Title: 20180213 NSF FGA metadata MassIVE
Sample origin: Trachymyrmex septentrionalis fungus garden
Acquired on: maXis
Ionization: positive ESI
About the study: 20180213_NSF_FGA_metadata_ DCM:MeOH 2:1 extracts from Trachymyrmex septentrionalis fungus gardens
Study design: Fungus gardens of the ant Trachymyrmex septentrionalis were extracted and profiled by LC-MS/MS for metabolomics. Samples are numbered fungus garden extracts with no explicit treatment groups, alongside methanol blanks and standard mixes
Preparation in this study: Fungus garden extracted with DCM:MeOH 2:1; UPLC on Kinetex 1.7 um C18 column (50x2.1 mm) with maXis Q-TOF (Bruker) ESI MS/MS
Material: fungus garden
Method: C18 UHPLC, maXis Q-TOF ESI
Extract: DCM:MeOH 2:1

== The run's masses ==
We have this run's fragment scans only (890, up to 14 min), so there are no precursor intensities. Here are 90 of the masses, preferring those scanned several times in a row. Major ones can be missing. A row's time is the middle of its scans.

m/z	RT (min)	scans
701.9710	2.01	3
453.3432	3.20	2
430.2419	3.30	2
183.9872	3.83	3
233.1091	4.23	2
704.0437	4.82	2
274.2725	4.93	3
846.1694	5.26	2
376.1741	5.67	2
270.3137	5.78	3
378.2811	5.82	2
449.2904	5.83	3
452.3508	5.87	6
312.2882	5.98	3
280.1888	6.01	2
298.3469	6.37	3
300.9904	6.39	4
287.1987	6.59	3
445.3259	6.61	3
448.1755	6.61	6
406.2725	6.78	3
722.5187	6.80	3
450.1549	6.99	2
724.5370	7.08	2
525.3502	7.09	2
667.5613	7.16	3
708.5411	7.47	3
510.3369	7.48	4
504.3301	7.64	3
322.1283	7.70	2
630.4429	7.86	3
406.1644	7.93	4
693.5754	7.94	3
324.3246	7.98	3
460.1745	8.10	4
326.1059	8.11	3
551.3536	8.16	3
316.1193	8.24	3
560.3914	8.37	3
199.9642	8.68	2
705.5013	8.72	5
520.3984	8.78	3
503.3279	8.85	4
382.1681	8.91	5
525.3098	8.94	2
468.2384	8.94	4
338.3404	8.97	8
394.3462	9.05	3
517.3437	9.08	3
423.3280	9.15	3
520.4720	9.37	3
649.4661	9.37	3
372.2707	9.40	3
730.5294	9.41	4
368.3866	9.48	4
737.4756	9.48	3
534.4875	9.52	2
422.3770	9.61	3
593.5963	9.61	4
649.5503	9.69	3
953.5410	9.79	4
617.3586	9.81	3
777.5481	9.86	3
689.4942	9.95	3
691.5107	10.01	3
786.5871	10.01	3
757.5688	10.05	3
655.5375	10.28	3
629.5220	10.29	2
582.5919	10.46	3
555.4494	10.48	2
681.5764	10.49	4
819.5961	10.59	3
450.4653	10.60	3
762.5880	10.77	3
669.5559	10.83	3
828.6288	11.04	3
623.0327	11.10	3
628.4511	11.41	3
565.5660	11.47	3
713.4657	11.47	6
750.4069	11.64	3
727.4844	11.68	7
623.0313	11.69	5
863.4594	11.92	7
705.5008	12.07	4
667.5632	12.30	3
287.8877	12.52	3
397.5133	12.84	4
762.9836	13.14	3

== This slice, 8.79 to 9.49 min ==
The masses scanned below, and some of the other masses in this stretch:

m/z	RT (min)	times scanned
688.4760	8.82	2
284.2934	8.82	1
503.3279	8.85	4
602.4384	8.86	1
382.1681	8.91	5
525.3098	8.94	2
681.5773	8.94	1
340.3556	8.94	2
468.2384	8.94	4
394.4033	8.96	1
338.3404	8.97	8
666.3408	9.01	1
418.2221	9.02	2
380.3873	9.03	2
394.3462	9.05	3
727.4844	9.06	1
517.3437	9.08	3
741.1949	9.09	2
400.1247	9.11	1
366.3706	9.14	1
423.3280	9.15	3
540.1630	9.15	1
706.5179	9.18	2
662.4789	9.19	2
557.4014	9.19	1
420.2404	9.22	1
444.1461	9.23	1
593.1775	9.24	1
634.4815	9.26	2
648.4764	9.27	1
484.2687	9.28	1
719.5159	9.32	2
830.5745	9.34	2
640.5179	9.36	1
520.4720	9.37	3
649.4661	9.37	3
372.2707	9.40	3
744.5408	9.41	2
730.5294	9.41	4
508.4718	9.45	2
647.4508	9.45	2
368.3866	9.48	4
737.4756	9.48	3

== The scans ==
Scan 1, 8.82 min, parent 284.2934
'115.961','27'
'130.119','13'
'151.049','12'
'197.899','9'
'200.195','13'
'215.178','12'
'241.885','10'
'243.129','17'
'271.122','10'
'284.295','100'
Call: Ion formula probably C18H38NO+. Some main peaks are unassigned, so the spectrum may be mixed.

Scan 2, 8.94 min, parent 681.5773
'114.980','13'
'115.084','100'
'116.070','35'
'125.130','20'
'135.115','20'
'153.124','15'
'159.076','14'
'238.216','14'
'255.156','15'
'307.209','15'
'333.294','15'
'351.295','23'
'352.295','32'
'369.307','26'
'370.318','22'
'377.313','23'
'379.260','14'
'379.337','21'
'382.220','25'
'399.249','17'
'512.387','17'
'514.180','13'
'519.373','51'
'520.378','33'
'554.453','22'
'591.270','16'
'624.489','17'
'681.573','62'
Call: Ion formula probably C40H77N2O6+.

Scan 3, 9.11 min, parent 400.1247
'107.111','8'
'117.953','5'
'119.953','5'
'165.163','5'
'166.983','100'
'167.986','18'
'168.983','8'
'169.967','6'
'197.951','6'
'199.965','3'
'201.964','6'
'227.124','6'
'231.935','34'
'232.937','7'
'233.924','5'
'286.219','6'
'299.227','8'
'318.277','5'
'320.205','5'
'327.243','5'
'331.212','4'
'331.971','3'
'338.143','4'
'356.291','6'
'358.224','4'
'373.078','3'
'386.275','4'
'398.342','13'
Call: Candidate ion formulas, none certain: C18H26NO5S2+ 0.14.

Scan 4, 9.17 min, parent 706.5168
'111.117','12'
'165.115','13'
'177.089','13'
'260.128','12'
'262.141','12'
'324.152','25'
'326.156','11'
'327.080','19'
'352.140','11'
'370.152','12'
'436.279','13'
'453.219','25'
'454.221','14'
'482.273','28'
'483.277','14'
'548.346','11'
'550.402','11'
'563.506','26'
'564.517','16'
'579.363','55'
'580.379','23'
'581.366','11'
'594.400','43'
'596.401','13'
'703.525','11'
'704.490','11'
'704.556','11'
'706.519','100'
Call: Fragments with one fitting formula: 111.117 C8H15+.

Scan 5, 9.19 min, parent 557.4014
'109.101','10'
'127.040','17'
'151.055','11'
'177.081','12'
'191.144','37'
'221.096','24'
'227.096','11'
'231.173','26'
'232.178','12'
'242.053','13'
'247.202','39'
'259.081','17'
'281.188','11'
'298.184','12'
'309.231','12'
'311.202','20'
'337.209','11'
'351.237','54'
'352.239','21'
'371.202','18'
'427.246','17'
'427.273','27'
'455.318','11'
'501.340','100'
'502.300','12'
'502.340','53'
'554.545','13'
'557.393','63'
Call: Losses from the precursor: C4H8 to 501.340. Fragments with one fitting formula: 109.101 C8H13+.

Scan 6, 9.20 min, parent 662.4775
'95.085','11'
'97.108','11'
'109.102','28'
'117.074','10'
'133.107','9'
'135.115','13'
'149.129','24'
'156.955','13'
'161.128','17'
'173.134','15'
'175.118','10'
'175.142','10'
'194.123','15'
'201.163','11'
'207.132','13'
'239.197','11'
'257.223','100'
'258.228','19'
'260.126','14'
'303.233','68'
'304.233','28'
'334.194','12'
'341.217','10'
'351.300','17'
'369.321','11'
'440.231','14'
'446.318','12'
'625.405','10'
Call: Fragments with one fitting formula: 109.102 C8H13+, 95.085 C7H11+.

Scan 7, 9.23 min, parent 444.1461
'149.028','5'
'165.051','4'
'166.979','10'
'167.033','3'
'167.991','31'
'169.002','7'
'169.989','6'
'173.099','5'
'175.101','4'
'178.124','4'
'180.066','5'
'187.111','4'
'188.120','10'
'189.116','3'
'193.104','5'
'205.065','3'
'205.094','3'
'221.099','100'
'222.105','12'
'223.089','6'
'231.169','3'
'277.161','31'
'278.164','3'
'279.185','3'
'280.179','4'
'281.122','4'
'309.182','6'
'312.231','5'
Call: Candidate ion formulas, none certain: C23H26NO6S+ 0.33.

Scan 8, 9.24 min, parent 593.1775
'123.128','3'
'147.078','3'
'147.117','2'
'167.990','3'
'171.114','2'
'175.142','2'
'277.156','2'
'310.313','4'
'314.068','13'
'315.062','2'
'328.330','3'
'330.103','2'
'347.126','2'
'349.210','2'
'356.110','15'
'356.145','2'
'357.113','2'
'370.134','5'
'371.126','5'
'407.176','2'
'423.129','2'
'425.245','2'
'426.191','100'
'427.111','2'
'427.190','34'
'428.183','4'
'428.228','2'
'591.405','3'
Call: Candidate ion formulas, none certain: C33H30NaO9+ 0.12.

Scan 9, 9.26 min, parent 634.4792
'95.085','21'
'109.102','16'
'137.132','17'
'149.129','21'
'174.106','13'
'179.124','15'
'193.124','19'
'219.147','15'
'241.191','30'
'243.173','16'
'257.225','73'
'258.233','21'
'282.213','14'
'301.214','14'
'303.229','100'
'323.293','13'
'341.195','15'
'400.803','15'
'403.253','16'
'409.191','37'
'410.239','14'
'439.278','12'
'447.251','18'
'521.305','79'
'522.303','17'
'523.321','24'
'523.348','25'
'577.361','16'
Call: Ion formula probably C34H69NO7P+.

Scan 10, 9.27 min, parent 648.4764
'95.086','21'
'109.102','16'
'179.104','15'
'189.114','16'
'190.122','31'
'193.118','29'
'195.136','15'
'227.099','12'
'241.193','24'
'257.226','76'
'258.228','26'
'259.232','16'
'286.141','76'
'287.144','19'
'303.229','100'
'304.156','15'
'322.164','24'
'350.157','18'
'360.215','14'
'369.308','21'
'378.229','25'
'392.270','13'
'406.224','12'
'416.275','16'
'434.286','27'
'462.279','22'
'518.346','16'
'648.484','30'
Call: Fragments with one fitting formula: 109.102 C8H13+, 95.086 C7H11+.

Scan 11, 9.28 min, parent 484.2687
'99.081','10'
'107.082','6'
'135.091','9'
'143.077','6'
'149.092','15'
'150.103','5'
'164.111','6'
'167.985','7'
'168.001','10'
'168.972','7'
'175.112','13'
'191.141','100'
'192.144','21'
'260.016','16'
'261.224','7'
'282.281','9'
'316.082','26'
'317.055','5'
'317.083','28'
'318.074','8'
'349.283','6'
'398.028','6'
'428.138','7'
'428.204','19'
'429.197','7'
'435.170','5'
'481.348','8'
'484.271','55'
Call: Losses from the precursor: C4H8 to 428.204. Fragments with one fitting formula: 135.091 C8H11N2+, 99.081 C6H11O+.

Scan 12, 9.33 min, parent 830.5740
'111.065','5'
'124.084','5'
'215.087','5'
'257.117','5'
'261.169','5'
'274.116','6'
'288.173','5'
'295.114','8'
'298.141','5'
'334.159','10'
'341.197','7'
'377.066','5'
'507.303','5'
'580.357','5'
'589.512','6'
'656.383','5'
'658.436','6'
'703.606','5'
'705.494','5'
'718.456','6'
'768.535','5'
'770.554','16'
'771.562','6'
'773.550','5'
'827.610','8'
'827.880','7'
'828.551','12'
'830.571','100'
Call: Losses from the precursor: C2H4O2 to 770.554. Fragments with one fitting formula: 111.065 C4H7N4+.

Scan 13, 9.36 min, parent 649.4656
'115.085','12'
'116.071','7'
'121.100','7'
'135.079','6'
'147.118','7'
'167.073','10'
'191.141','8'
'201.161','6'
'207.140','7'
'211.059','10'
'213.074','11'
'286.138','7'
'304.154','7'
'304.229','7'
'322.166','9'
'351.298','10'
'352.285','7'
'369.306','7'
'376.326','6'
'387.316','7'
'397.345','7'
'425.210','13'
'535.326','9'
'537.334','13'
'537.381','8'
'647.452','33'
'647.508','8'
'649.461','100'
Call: Fragments with one fitting formula: 116.071 C5H10NO2+, 115.085 C5H11N2O+.

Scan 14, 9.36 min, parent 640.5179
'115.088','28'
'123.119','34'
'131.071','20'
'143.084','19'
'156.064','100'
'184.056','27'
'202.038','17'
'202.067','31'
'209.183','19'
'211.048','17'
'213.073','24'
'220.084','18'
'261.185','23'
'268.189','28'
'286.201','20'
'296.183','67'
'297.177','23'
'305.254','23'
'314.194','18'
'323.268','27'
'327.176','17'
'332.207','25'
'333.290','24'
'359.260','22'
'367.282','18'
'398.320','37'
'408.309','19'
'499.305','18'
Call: Ion formula probably C37H70NO7+. This scan alone may not settle the call.

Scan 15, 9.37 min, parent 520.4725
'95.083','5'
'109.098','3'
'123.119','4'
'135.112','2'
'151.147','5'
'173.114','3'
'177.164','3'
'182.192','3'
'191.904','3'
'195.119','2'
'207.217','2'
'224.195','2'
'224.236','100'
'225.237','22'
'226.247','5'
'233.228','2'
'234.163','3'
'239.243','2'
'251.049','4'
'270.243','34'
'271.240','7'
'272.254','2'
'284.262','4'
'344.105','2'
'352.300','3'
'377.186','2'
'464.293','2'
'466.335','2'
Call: A weak lead: Cer 33:3;O2, C33H61NO3, [M+H]+. This scan alone may not settle the call. Confidence 0.54.
Peaks: 271.240: C20H31+ | 270.243: C16H32NO2+ | 224.236: C15H30N+ | 151.147: C11H19+

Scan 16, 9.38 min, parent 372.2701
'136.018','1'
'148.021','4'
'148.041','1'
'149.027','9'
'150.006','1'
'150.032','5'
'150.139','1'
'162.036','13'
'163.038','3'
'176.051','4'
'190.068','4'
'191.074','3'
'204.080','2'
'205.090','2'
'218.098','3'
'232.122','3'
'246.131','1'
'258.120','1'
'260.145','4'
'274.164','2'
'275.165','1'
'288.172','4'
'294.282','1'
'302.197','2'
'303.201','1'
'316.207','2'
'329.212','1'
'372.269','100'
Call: Likely 2-[(Z)-heptadec-8-enyl]-1,3-benzothiazole, CCCCCCCCC=CCCCCCCCc1nc2ccccc2s1 or a close isomer (C24H37NS, [M+H]+). Confidence 0.73. Likely class: Benzothiazoles.
Peaks: 372.269: C24H38NS+ (precursor) | 316.207: C20H30NS+ | 260.145: C16H22NS+ | 246.131: C15H20NS+ | 218.098: C13H16NS+ | 190.068: C11H12NS+ | 176.051: C10H10NS+ | 162.036: C9H8NS+ | 148.021: C8H6NS+

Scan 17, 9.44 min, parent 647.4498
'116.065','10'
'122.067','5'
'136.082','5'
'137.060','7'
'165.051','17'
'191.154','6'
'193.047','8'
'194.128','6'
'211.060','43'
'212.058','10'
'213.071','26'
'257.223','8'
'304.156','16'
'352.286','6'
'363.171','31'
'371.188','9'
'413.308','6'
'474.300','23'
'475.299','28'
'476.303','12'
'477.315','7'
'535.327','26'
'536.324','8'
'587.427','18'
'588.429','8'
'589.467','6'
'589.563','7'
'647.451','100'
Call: Ion formula probably C36H64NaO8+. This scan alone may not settle the call.

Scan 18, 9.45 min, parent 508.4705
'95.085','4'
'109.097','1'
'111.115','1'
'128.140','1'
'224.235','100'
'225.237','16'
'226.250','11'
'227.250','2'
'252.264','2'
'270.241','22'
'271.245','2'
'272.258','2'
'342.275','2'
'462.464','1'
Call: Ion formula probably C32H62NO3+. Confidence 0.50.
Possible structures for C32H63NO4 [M+H-H2O]+ (probability): CCCCCCCCCCCCCCCC(=O)NC(C(=O)O)C(O)CCCCCCCCCCCCC (in silico) 0.16 | something else 0.84
Peaks: 270.241: C16H32NO2+ | 224.235: C15H30N+

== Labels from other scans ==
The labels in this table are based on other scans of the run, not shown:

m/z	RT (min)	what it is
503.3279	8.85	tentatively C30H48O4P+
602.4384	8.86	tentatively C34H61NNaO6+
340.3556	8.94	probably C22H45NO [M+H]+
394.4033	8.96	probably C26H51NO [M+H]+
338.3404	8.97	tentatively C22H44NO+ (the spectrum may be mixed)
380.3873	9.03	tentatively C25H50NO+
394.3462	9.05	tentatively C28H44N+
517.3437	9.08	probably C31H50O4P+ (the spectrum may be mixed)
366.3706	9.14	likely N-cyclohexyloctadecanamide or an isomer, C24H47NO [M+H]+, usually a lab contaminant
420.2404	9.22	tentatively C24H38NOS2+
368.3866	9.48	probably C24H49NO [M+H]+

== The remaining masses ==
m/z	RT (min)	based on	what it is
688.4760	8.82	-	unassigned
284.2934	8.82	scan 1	tentatively C18H38NO+ (the spectrum may be mixed)
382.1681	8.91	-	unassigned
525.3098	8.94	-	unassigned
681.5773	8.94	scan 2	tentatively C40H77N2O6+
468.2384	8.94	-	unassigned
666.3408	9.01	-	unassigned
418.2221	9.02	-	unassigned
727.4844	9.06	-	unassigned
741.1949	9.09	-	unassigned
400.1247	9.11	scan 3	unassigned
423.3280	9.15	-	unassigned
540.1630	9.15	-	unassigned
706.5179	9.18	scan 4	unassigned
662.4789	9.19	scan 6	unassigned
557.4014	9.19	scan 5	unassigned
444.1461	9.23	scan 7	unassigned
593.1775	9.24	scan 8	unassigned
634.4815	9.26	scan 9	tentatively C34H69NO7P+
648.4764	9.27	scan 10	unassigned
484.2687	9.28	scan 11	unassigned
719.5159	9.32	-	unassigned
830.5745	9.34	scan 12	unassigned
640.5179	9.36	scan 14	tentatively C37H70NO7+
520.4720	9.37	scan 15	tentatively Cer 33:3;O2, C33H61NO3 [M+H]+
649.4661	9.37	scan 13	unassigned
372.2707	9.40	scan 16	likely 2-[(Z)-heptadec-8-enyl]-1,3-benzothiazole or an isomer, C24H37NS [M+H]+, usually a lab contaminant
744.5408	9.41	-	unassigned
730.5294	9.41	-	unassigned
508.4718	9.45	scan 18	tentatively C32H62NO3+
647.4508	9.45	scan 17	tentatively C36H64NaO8+
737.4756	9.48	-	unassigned